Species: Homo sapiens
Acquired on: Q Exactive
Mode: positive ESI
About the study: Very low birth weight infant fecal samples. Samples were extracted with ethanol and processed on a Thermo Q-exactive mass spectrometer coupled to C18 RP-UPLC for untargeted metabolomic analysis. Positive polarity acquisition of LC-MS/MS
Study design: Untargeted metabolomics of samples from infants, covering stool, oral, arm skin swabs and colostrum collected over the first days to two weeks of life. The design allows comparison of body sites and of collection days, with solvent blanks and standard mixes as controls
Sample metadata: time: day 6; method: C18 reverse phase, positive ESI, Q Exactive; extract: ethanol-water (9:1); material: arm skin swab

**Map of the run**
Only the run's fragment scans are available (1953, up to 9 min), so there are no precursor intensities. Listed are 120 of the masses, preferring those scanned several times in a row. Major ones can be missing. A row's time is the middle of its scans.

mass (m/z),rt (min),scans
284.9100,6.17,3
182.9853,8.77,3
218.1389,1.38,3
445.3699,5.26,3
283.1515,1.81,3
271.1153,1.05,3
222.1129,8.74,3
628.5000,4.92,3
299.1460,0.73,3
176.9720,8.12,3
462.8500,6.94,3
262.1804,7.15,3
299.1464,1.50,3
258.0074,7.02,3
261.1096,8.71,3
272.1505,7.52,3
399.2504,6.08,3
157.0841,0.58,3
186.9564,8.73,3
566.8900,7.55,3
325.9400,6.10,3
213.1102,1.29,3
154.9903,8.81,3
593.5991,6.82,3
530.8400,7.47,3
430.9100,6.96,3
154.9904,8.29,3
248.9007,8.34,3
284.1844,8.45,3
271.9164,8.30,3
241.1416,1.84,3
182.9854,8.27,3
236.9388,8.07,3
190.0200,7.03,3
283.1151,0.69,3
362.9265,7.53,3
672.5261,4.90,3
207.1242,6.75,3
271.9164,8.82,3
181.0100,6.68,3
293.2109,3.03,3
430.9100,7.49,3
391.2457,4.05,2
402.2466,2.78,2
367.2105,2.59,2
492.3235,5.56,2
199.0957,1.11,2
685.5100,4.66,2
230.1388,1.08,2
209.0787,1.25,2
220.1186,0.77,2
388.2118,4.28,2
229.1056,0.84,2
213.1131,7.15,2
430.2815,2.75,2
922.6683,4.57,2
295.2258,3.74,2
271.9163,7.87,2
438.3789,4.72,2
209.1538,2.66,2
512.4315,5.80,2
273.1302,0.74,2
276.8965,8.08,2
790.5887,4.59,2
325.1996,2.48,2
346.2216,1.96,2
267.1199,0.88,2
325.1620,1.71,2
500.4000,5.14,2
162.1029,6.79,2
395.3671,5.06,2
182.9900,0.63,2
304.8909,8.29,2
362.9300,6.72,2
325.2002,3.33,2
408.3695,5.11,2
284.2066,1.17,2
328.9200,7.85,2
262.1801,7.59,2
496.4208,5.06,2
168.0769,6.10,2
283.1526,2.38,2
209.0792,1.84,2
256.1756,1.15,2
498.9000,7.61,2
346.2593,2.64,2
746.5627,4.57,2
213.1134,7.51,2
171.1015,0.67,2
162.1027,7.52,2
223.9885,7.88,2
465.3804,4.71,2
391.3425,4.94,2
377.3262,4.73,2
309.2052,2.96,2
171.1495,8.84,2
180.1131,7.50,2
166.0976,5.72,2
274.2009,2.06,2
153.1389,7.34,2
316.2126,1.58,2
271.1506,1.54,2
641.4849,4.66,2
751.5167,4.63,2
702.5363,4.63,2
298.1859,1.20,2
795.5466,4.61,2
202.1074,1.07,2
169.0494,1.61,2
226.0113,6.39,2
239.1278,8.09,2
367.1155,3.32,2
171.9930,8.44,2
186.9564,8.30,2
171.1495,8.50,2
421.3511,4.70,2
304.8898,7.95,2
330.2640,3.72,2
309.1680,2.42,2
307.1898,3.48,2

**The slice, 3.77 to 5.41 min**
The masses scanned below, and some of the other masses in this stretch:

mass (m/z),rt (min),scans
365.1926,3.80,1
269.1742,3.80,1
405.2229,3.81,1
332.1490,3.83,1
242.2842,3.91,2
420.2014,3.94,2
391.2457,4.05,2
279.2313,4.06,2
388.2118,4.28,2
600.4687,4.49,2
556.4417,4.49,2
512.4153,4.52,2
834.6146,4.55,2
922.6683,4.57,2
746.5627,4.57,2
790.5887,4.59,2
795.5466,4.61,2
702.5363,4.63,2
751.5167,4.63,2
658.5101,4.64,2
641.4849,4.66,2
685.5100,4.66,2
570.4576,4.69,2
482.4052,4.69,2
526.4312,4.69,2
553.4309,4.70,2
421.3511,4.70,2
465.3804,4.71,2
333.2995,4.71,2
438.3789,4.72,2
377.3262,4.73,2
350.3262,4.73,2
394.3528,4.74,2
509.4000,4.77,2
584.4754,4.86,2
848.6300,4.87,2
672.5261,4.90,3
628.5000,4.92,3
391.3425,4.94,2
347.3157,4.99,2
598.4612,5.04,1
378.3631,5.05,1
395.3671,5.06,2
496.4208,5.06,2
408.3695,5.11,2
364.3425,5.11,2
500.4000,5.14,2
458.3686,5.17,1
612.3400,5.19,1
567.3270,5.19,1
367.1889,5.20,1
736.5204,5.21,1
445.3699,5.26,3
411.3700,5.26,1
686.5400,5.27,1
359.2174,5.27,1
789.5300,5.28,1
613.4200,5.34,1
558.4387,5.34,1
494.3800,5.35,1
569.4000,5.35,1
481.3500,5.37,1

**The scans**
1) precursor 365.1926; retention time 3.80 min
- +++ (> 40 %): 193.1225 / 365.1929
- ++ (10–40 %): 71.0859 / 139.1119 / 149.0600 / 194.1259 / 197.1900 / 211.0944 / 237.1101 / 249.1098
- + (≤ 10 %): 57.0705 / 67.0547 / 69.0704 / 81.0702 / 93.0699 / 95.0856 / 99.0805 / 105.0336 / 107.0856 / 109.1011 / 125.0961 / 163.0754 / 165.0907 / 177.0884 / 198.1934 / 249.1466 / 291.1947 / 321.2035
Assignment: Best ion formula, uncertain: C18H30NaO6+. This ion alone may not settle the call.
Annotated peaks:
m/z 57.0705 C4H9+
m/z 67.0547 C5H7+
m/z 69.0704 C5H9+
m/z 71.0859 C5H11+
m/z 81.0702 C6H9+
m/z 93.0699 C7H9+
m/z 95.0856 C7H11+
m/z 99.0805 C6H11O+
m/z 105.0336 C7H5O+
m/z 107.0856 C8H11+
m/z 109.1011 C8H13+
m/z 125.0961 C8H13O+
m/z 139.1119 C9H15O+
m/z 149.0600 C9H9O2+
m/z 163.0754 C10H11O2+
m/z 165.0907 C10H13O2+
m/z 177.0884 C9H14NaO2+
m/z 193.1225 C12H17O2+
m/z 197.1900 C13H25O+
m/z 211.0944 C9H16NaO4+
m/z 237.1101 C11H18NaO4+
m/z 249.1098 C12H18NaO4+
m/z 249.1466 C13H22NaO3+
m/z 321.2035 C17H30NaO4+
m/z 365.1929 C18H30NaO6+ (precursor)

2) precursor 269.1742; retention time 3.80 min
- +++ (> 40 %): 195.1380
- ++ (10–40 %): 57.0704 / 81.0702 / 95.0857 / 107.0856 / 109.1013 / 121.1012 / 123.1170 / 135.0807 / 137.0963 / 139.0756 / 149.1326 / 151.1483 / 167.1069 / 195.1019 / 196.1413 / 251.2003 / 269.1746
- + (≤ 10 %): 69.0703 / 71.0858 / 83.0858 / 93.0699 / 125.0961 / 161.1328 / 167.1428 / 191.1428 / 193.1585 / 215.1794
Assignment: C15H25O4+; most likely C15H24O4 as [M+H]+. No structure assigned.
Annotated peaks:
m/z 57.0704 C4H9+
m/z 69.0703 C5H9+
m/z 71.0858 C5H11+
m/z 81.0702 C6H9+
m/z 83.0858 C6H11+
m/z 93.0699 C7H9+
m/z 95.0857 C7H11+
m/z 107.0856 C8H11+
m/z 109.1013 C8H13+
m/z 121.1012 C9H13+
m/z 123.1170 C9H15+
m/z 125.0961 C8H13O+
m/z 135.0807 C9H11O+
m/z 137.0963 C9H13O+
m/z 139.0756 C8H11O2+
m/z 149.1326 C11H17+
m/z 151.1483 C11H19+
m/z 161.1328 C12H17+
m/z 167.1069 C10H15O2+
m/z 167.1428 C11H19O+
m/z 191.1428 C13H19O+
m/z 193.1585 C13H21O+
m/z 195.1019 C11H15O3+
m/z 195.1380 C12H19O2+
m/z 269.1746 C15H25O4+ (precursor)

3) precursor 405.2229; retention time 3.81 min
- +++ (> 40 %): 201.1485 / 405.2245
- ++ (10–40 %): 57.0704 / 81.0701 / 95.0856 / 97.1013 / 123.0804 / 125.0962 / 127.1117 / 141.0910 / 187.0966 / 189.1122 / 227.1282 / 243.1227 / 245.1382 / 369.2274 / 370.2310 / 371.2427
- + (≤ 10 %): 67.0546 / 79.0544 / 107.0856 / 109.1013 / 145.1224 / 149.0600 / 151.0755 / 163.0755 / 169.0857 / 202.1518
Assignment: Low-mass fragments fit 109.1013 C8H13+, 97.1013 C7H13+, 95.0856 C7H11+, 81.0701 C6H9+, 67.0546 C5H7+, 57.0704 C4H9+.

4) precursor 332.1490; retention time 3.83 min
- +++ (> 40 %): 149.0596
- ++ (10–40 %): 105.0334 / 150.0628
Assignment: Tentatively Diethylene glycol dibenzoate, O=C(OCCOCCOC(=O)c1ccccc1)c1ccccc1 (C18H18O5, [M+NH4]+).
Ranked candidates for C18H18O5 [M+NH4]+:
Diethylene glycol dibenzoate, O=C(OCCOCCOC(=O)c1ccccc1)c1ccccc1 0.70
other 0.30
Annotated peaks:
m/z 105.0334 C7H5O+
m/z 149.0596 C9H9O2+

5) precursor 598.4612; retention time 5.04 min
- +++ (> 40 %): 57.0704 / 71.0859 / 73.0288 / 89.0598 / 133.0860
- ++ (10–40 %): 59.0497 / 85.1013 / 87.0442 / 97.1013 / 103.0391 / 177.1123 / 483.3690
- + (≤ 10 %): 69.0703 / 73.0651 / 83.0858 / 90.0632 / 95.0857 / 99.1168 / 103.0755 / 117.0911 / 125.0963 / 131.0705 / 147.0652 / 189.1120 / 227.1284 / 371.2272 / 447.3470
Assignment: Low-mass fragments fit 103.0391 C4H7O3+, 97.1013 C7H13+, 89.0598 C4H9O2+, 87.0442 C4H7O2+, 85.1013 C6H13+, 83.0858 C6H11+, 73.0288 C3H5O2+, 71.0859 C5H11+, 69.0703 C5H9+, 59.0497 C3H7O+, 57.0704 C4H9+.

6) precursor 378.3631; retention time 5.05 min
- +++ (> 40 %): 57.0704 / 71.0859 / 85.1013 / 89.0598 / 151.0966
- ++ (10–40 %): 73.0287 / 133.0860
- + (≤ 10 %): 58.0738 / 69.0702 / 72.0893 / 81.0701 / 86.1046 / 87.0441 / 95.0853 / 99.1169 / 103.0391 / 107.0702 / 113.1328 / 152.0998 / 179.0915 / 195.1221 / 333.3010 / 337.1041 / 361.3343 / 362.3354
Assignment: Low-mass fragments fit 107.0702 C4H11O3+, 99.1169 C7H15+, 95.0853 C7H11+, 89.0598 C4H9O2+, 85.1013 C6H13+, 73.0287 C3H5O2+, 71.0859 C5H11+, 69.0702 C5H9+, 57.0704 C4H9+.

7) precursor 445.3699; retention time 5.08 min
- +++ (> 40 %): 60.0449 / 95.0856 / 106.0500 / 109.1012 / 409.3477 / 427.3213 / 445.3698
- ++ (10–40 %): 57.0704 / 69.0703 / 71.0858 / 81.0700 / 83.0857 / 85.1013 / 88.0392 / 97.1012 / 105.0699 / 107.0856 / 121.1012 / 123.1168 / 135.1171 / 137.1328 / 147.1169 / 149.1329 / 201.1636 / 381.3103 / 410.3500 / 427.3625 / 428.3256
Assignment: Ion formula C29H49O3+; adduct and structure open. Class: Steroids and steroid derivatives. This scan alone may not settle the call.
Annotated peaks:
m/z 57.0704 C4H9+
m/z 69.0703 C5H9+
m/z 71.0858 C5H11+
m/z 81.0700 C6H9+
m/z 83.0857 C6H11+
m/z 85.1013 C6H13+
m/z 95.0856 C7H11+
m/z 97.1012 C7H13+
m/z 105.0699 C8H9+
m/z 107.0856 C8H11+
m/z 109.1012 C8H13+
m/z 121.1012 C9H13+
m/z 123.1168 C9H15+
m/z 135.1171 C10H15+
m/z 137.1328 C10H17+
m/z 147.1169 C11H15+
m/z 149.1329 C11H17+
m/z 201.1636 C15H21+
m/z 409.3477 C29H45O+
m/z 445.3698 C29H49O3+ (precursor)

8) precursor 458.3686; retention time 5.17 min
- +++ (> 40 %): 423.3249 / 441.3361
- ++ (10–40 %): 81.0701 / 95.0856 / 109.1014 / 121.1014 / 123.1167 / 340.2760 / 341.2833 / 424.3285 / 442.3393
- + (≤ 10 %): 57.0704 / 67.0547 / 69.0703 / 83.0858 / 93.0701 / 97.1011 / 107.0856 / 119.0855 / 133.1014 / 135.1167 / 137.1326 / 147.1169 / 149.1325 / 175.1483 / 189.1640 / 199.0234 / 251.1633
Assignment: Low-mass fragments fit 149.1325 C11H17+, 147.1169 C11H15+, 137.1326 C10H17+, 135.1167 C10H15+, 133.1014 C10H13+, 123.1167 C9H15+, 121.1014 C9H13+, 119.0855 C9H11+, 109.1014 C8H13+, 107.0856 C8H11+, 97.1011 C7H13+, 95.0856 C7H11+, 93.0701 C7H9+, 83.0858 C6H11+, 81.0701 C6H9+, 69.0703 C5H9+, 67.0547 C5H7+, 57.0704 C4H9+.

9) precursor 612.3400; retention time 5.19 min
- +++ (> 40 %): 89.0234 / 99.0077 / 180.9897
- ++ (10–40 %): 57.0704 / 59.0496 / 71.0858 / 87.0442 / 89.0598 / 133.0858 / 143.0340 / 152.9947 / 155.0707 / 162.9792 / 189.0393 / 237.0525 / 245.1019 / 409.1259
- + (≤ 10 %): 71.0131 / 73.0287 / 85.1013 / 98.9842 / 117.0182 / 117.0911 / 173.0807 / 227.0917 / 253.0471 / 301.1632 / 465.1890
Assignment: Low-mass fragments fit 99.0077 C4H3O3+, 89.0598 C4H9O2+, 89.0234 C3H5O3+, 87.0442 C4H7O2+, 85.1013 C6H13+, 73.0287 C3H5O2+, 71.0858 C5H11+, 71.0131 C3H3O2+, 59.0496 C3H7O+, 57.0704 C4H9+.

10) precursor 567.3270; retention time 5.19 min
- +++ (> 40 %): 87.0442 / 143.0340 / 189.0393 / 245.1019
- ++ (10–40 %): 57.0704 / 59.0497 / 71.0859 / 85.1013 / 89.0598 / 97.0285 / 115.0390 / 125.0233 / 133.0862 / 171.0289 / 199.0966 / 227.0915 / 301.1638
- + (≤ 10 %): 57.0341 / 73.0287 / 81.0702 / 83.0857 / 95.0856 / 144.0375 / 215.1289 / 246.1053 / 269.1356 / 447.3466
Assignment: Low-mass fragments fit 115.0390 C5H7O3+, 95.0856 C7H11+, 89.0598 C4H9O2+, 87.0442 C4H7O2+, 85.1013 C6H13+, 83.0857 C6H11+, 81.0702 C6H9+, 73.0287 C3H5O2+, 71.0859 C5H11+, 59.0497 C3H7O+, 57.0704 C4H9+, 57.0341 C3H5O+. Tentative formulas, best first: C29H47N2O9+, score 0.10.

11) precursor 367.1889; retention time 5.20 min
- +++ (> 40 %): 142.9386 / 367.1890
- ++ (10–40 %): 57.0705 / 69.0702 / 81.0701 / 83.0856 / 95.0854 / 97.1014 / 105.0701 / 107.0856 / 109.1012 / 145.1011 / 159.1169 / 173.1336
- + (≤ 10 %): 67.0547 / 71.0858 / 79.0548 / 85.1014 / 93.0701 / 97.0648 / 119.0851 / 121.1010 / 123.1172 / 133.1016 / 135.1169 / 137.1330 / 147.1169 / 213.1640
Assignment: Low-mass fragments fit 173.1336 C13H17+, 159.1169 C12H15+, 145.1011 C11H13+, 133.1016 C10H13+, 123.1172 C9H15+, 121.1010 C9H13+, 109.1012 C8H13+, 107.0856 C8H11+, 105.0701 C8H9+, 97.1014 C7H13+, 95.0854 C7H11+, 93.0701 C7H9+, 85.1014 C6H13+, 83.0856 C6H11+, 81.0701 C6H9+, 71.0858 C5H11+, 69.0702 C5H9+, 67.0547 C5H7+, 57.0705 C4H9+.

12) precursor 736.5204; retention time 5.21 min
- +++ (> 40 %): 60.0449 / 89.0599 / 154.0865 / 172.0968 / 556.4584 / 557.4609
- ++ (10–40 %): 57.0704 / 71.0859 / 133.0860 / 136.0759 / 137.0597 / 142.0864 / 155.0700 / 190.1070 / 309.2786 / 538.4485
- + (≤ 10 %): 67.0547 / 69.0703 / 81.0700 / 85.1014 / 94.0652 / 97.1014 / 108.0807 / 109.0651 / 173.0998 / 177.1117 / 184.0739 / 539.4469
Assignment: Best ion formula, uncertain: C38H74NO12+.
Annotated peaks:
m/z 57.0704 C4H9+
m/z 60.0449 C2H6NO+
m/z 67.0547 C5H7+
m/z 69.0703 C5H9+
m/z 71.0859 C5H11+
m/z 81.0700 C6H9+
m/z 85.1014 C6H13+
m/z 89.0599 C4H9O2+
m/z 94.0652 C6H8N+
m/z 97.1014 C7H13+
m/z 108.0807 C7H10N+
m/z 109.0651 C7H9O+
m/z 133.0860 C6H13O3+
m/z 136.0759 C8H10NO+
m/z 137.0597 C8H9O2+
m/z 142.0864 C7H12NO2+
m/z 154.0865 C8H12NO2+
m/z 155.0700 C8H11O3+
m/z 172.0968 C8H14NO3+
m/z 177.1117 C8H17O4+
m/z 190.1070 C8H16NO4+
m/z 309.2786 C20H37O2+
m/z 538.4485 C32H60NO5+
m/z 539.4469 C36H59O3+
m/z 556.4584 C32H62NO6+

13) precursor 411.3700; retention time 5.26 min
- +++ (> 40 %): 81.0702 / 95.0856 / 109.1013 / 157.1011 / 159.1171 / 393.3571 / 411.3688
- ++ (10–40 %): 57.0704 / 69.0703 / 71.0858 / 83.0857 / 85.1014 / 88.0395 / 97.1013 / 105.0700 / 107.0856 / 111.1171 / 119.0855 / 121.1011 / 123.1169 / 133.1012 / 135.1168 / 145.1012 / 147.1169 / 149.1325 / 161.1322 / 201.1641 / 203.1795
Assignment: Tentative formulas, best first: C23H47N4O2+, score 0.79. The first would be C23H46N4O2 as [M+H]+. If C23H47N4O2+: fragment formulas: 393.3571 C23H45N4O+, 203.1795 C15H23+, 201.1641 C15H21+, 161.1322 C12H17+, 159.1171 C12H15+, 157.1011 C12H13+, 149.1325 C11H17+, 147.1169 C11H15+, 145.1012 C11H13+, 135.1168 C10H15+, 133.1012 C10H13+, 123.1169 C9H15+, 121.1011 C9H13+, 119.0855 C9H11+, 111.1171 C8H15+, 109.1013 C8H13+, 107.0856 C8H11+, 105.0700 C8H9+, 97.1013 C7H13+, 95.0856 C7H11+, 88.0395 C3H6NO2+, 85.1014 C6H13+, 83.0857 C6H11+, 81.0702 C6H9+, 71.0858 C5H11+, 69.0703 C5H9+, 57.0704 C4H9+. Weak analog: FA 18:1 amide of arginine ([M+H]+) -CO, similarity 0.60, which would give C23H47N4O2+.

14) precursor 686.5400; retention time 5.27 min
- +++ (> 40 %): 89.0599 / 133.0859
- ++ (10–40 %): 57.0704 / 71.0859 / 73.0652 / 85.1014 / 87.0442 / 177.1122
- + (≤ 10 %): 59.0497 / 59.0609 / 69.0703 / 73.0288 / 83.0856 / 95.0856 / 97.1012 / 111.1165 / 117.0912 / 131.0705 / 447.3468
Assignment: Tentatively CCCCCCCCCCCCCCCOCCOCCOCCOCCOCCOCCOCCOCCOCCOCCO or a related isomer (C35H72O11, [M+NH4]+).
Ranked candidates for C35H72O11 [M+NH4]+:
CCCCCCCCCCCCCCCOCCOCCOCCOCCOCCOCCOCCOCCOCCOCCO 0.40
other 0.60
Annotated peaks:
m/z 57.0704 C4H9+
m/z 59.0497 C3H7O+
m/z 69.0703 C5H9+
m/z 71.0859 C5H11+
m/z 73.0288 C3H5O2+
m/z 73.0652 C4H9O+
m/z 83.0856 C6H11+
m/z 85.1014 C6H13+
m/z 87.0442 C4H7O2+
m/z 89.0599 C4H9O2+
m/z 95.0856 C7H11+
m/z 97.1012 C7H13+
m/z 111.1165 C8H15+
m/z 117.0912 C6H13O2+
m/z 131.0705 C6H11O3+
m/z 133.0859 C6H13O3+
m/z 177.1122 C8H17O4+

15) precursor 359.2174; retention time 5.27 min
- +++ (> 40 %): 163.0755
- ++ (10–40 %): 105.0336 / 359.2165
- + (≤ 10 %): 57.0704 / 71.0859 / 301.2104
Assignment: Tentative formulas, best first: C17H31N2O6+, score 0.72. The first would be C17H30N2O6 as [M+H]+. If C17H31N2O6+: peaks explained: 301.2104 C15H29N2O4+, 163.0755 C10H11O2+, 105.0336 C7H5O+, 71.0859 C5H11+, 57.0704 C4H9+.

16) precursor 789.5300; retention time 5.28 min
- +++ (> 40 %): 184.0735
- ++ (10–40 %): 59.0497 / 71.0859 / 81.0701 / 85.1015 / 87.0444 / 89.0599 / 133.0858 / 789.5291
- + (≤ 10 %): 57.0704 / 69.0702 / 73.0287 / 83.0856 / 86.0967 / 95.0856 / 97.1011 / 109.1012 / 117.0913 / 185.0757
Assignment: Low-mass fragments fit 97.1011 C7H13+, 95.0856 C7H11+, 89.0599 C4H9O2+, 87.0444 C4H7O2+, 86.0967 C5H12N+, 85.1015 C6H13+, 81.0701 C6H9+, 73.0287 C3H5O2+, 71.0859 C5H11+, 69.0702 C5H9+, 59.0497 C3H7O+, 57.0704 C4H9+.

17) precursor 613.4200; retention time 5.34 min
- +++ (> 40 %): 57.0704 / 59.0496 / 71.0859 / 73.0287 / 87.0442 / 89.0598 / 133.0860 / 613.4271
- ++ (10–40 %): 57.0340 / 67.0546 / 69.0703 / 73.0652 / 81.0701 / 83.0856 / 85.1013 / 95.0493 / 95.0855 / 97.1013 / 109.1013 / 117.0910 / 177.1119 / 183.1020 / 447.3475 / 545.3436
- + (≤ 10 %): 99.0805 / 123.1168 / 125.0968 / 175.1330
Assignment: Low-mass fragments fit 125.0968 C8H13O+, 123.1168 C9H15+, 109.1013 C8H13+, 97.1013 C7H13+, 95.0855 C7H11+, 89.0598 C4H9O2+, 87.0442 C4H7O2+, 85.1013 C6H13+, 83.0856 C6H11+, 81.0701 C6H9+, 73.0652 C4H9O+, 73.0287 C3H5O2+, 71.0859 C5H11+, 69.0703 C5H9+, 67.0546 C5H7+, 59.0496 C3H7O+, 57.0704 C4H9+, 57.0340 C3H5O+. Tentative formulas, best first: C34H62O7P+, score 0.20.

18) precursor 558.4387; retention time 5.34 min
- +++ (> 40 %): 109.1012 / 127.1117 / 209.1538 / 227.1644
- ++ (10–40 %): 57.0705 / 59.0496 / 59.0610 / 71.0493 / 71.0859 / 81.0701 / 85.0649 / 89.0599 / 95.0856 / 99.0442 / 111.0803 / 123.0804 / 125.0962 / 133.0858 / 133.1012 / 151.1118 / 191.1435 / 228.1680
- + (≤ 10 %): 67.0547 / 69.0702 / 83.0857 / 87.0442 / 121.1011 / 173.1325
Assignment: Best ion formula, uncertain: C31H60NO7+. The call may need more than this one scan.
Annotated peaks:
m/z 57.0705 C4H9+
m/z 59.0496 C3H7O+
m/z 67.0547 C5H7+
m/z 69.0702 C5H9+
m/z 71.0493 C4H7O+
m/z 71.0859 C5H11+
m/z 81.0701 C6H9+
m/z 83.0857 C6H11+
m/z 85.0649 C5H9O+
m/z 87.0442 C4H7O2+
m/z 95.0856 C7H11+
m/z 99.0442 C5H7O2+
m/z 109.1012 C8H13+
m/z 111.0803 C7H11O+
m/z 121.1011 C9H13+
m/z 123.0804 C8H11O+
m/z 125.0962 C8H13O+
m/z 127.1117 C8H15O+
m/z 133.1012 C10H13+
m/z 151.1118 C10H15O+
m/z 173.1325 C13H17+
m/z 191.1435 C13H19O+
m/z 209.1538 C13H21O2+
m/z 227.1644 C13H23O3+

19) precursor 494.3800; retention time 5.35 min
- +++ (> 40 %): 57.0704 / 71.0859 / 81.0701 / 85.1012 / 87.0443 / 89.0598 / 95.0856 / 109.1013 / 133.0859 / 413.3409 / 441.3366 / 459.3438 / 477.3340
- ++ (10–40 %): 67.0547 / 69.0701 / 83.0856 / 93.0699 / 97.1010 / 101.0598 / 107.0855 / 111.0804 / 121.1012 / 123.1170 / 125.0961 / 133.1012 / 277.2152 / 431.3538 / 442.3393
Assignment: Neutral losses: H2O + NH3 to 459.3438. Low-mass fragments fit 133.1012 C10H13+, 123.1170 C9H15+, 121.1012 C9H13+, 109.1013 C8H13+, 107.0855 C8H11+, 97.1010 C7H13+, 95.0856 C7H11+, 93.0699 C7H9+, 89.0598 C4H9O2+, 87.0443 C4H7O2+, 85.1012 C6H13+, 83.0856 C6H11+, 81.0701 C6H9+, 71.0859 C5H11+, 69.0701 C5H9+, 67.0547 C5H7+, 57.0704 C4H9+.

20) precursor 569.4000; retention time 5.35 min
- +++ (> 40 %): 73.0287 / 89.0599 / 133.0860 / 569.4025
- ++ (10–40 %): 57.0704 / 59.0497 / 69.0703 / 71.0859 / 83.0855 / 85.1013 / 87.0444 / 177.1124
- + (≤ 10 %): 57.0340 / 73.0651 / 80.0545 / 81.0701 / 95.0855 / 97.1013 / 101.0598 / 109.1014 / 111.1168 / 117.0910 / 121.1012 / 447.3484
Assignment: Best ion formula, uncertain: C30H58NaO8+. This ion alone may not settle the call.
Annotated peaks:
m/z 57.0340 C3H5O+
m/z 57.0704 C4H9+
m/z 59.0497 C3H7O+
m/z 69.0703 C5H9+
m/z 71.0859 C5H11+
m/z 73.0287 C3H5O2+
m/z 73.0651 C4H9O+
m/z 81.0701 C6H9+
m/z 83.0855 C6H11+
m/z 85.1013 C6H13+
m/z 87.0444 C4H7O2+
m/z 95.0855 C7H11+
m/z 97.1013 C7H13+
m/z 101.0598 C5H9O2+
m/z 109.1014 C8H13+
m/z 111.1168 C8H15+
m/z 117.0910 C6H13O2+
m/z 121.1012 C9H13+
m/z 447.3484 C28H47O4+
m/z 569.4025 C30H58NaO8+ (precursor)

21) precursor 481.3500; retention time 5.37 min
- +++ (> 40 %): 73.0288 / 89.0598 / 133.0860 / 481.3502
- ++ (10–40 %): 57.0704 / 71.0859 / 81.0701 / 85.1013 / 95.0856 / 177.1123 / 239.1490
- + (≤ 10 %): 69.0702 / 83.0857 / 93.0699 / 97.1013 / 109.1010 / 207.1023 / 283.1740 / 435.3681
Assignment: C26H50NaO6+; most likely C26H50O6 as [M+Na]+. No structure assigned. This ion alone may not settle the call.
Annotated peaks:
m/z 57.0704 C4H9+
m/z 69.0702 C5H9+
m/z 71.0859 C5H11+
m/z 73.0288 C3H5O2+
m/z 81.0701 C6H9+
m/z 83.0857 C6H11+
m/z 85.1013 C6H13+
m/z 93.0699 C7H9+
m/z 95.0856 C7H11+
m/z 97.1013 C7H13+
m/z 109.1010 C8H13+
m/z 207.1023 C12H15O3+
m/z 239.1490 C10H23O6+
m/z 481.3502 C26H50NaO6+ (precursor)

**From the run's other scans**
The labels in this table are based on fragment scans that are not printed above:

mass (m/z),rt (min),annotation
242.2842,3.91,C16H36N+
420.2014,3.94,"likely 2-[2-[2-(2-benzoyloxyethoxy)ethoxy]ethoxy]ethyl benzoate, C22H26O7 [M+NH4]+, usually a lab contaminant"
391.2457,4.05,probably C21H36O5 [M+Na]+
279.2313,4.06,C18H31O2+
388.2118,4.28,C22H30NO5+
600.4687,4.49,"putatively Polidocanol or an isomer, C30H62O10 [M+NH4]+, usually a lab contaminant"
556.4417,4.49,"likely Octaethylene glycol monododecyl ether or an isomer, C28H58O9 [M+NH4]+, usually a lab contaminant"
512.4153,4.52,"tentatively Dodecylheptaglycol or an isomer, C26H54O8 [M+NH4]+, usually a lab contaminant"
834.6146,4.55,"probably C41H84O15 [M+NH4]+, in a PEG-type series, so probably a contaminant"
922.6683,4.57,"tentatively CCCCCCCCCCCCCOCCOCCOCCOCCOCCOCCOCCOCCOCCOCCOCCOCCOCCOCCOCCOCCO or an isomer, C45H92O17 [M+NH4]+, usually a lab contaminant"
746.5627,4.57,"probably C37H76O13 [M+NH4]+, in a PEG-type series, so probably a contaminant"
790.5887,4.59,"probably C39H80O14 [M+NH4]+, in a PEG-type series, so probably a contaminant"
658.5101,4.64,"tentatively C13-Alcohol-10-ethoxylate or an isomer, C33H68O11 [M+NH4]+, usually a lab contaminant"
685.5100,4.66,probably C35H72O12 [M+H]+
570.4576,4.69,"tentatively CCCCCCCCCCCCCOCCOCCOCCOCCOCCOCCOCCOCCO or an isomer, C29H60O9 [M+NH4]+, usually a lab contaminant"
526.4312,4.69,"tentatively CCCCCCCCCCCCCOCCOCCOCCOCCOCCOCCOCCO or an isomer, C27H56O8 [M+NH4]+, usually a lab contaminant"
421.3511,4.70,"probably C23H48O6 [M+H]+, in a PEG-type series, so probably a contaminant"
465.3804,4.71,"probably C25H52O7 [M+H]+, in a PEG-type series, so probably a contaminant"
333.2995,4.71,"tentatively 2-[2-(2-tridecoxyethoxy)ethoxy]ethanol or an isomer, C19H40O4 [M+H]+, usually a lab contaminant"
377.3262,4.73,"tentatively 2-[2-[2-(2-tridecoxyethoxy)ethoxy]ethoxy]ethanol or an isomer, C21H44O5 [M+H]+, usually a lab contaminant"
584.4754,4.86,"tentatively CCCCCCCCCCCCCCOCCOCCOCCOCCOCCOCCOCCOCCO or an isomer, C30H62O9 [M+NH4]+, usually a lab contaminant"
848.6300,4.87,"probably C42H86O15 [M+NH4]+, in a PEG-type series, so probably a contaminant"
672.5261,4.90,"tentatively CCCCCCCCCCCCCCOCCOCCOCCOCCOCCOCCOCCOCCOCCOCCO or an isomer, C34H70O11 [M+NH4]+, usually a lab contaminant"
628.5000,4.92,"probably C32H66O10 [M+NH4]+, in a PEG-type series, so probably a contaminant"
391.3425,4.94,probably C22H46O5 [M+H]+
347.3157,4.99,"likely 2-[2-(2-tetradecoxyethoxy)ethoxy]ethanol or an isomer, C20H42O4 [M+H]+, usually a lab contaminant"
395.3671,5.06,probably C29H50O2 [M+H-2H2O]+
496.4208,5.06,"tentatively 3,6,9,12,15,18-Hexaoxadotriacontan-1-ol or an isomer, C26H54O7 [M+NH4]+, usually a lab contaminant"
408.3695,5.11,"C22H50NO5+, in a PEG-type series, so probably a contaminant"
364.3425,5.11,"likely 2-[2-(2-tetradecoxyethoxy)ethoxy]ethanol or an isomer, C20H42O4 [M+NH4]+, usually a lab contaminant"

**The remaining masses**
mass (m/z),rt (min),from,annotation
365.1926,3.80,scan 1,tentatively C18H30NaO6+
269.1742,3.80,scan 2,probably C15H24O4 [M+H]+
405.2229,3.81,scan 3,unassigned
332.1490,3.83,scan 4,"tentatively Diethylene glycol dibenzoate, C18H18O5 [M+NH4]+, usually a lab contaminant"
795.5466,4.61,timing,"probably [M+Na]+ of the molecule that gives 790.5887 (C39H80O14), in a PEG-type series, so probably a contaminant"
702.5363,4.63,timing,probably [M+NH4]+ of the molecule that gives 685.5100 (C35H72O12)
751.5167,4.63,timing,"probably [M+Na]+ of the molecule that gives 746.5627 (C37H76O13), in a PEG-type series, so probably a contaminant"
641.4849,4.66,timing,"probably [M+H]+ of the molecule that gives 658.5101 (tentatively C13-Alcohol-10-ethoxylate or an isomer), usually a lab contaminant"
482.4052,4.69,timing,"probably [M+NH4]+ of the molecule that gives 465.3804 (C25H52O7), in a PEG-type series, so probably a contaminant"
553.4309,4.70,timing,"probably [M+H]+ of the molecule that gives 570.4576 (tentatively CCCCCCCCCCCCCOCCOCCOCCOCCOCCOCCOCCOCCO or an isomer), usually a lab contaminant"
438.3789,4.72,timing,"probably [M+NH4]+ of the molecule that gives 421.3511 (C23H48O6), in a PEG-type series, so probably a contaminant"
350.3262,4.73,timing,"probably [M+NH4]+ of the molecule that gives 333.2995 (tentatively 2-[2-(2-tridecoxyethoxy)ethoxy]ethanol or an isomer), usually a lab contaminant"
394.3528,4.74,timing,"probably [M+NH4]+ of the molecule that gives 377.3262 (C21H44O5), usually a lab contaminant"
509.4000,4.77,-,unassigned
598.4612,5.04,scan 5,unassigned
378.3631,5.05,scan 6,unassigned
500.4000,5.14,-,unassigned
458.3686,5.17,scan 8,unassigned
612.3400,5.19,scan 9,unassigned
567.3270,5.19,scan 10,unassigned
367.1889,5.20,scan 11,unassigned
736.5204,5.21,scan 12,tentatively C38H74NO12+
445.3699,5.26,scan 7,probably C29H49O3+
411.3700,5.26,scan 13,unassigned
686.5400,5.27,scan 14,"tentatively CCCCCCCCCCCCCCCOCCOCCOCCOCCOCCOCCOCCOCCOCCOCCO or an isomer, C35H72O11 [M+NH4]+, usually a lab contaminant"
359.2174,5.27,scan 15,unassigned
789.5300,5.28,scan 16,unassigned
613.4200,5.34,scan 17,unassigned
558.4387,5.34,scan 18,tentatively C31H60NO7+
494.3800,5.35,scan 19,unassigned
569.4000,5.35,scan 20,tentatively C30H58NaO8+
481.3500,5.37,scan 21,probably C26H50O6 [M+Na]+

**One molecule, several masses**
- At 4.57 min, 2 masses probably come from one molecule, C37H76O13, in a PEG-type series, so probably a contaminant: 746.5627 [M+NH4]+ and 751.5167 [M+Na]+.
- At 4.59 min, 2 masses probably come from one molecule, C39H80O14, in a PEG-type series, so probably a contaminant: 790.5887 [M+NH4]+ and 795.5466 [M+Na]+.
- At 4.64 min, 2 masses probably come from one molecule, tentatively C13-Alcohol-10-ethoxylate or an isomer (C33H68O11), usually a lab contaminant: 658.5101 [M+NH4]+ and 641.4849 [M+H]+.
- At 4.66 min, 2 masses probably come from one molecule, C35H72O12: 685.5100 [M+H]+ and 702.5363 [M+NH4]+.
- At 4.69 min, 2 masses probably come from one molecule, tentatively CCCCCCCCCCCCCOCCOCCOCCOCCOCCOCCOCCOCCO or an isomer (C29H60O9), usually a lab contaminant: 570.4576 [M+NH4]+ and 553.4309 [M+H]+.
- At 4.70 min, 2 masses probably come from one molecule, C23H48O6, in a PEG-type series, so probably a contaminant: 421.3511 [M+H]+ and 438.3789 [M+NH4]+.
- At 4.71 min, 2 masses probably come from one molecule, C25H52O7, in a PEG-type series, so probably a contaminant: 465.3804 [M+H]+ and 482.4052 [M+NH4]+.
- At 4.71 min, 2 masses probably come from one molecule, tentatively 2-[2-(2-tridecoxyethoxy)ethoxy]ethanol or an isomer (C19H40O4), usually a lab contaminant: 333.2995 [M+H]+ and 350.3262 [M+NH4]+.
- At 4.73 min, 2 masses probably come from one molecule, tentatively 2-[2-[2-(2-tridecoxyethoxy)ethoxy]ethoxy]ethanol or an isomer (C21H44O5), usually a lab contaminant: 377.3262 [M+H]+ and 394.3528 [M+NH4]+.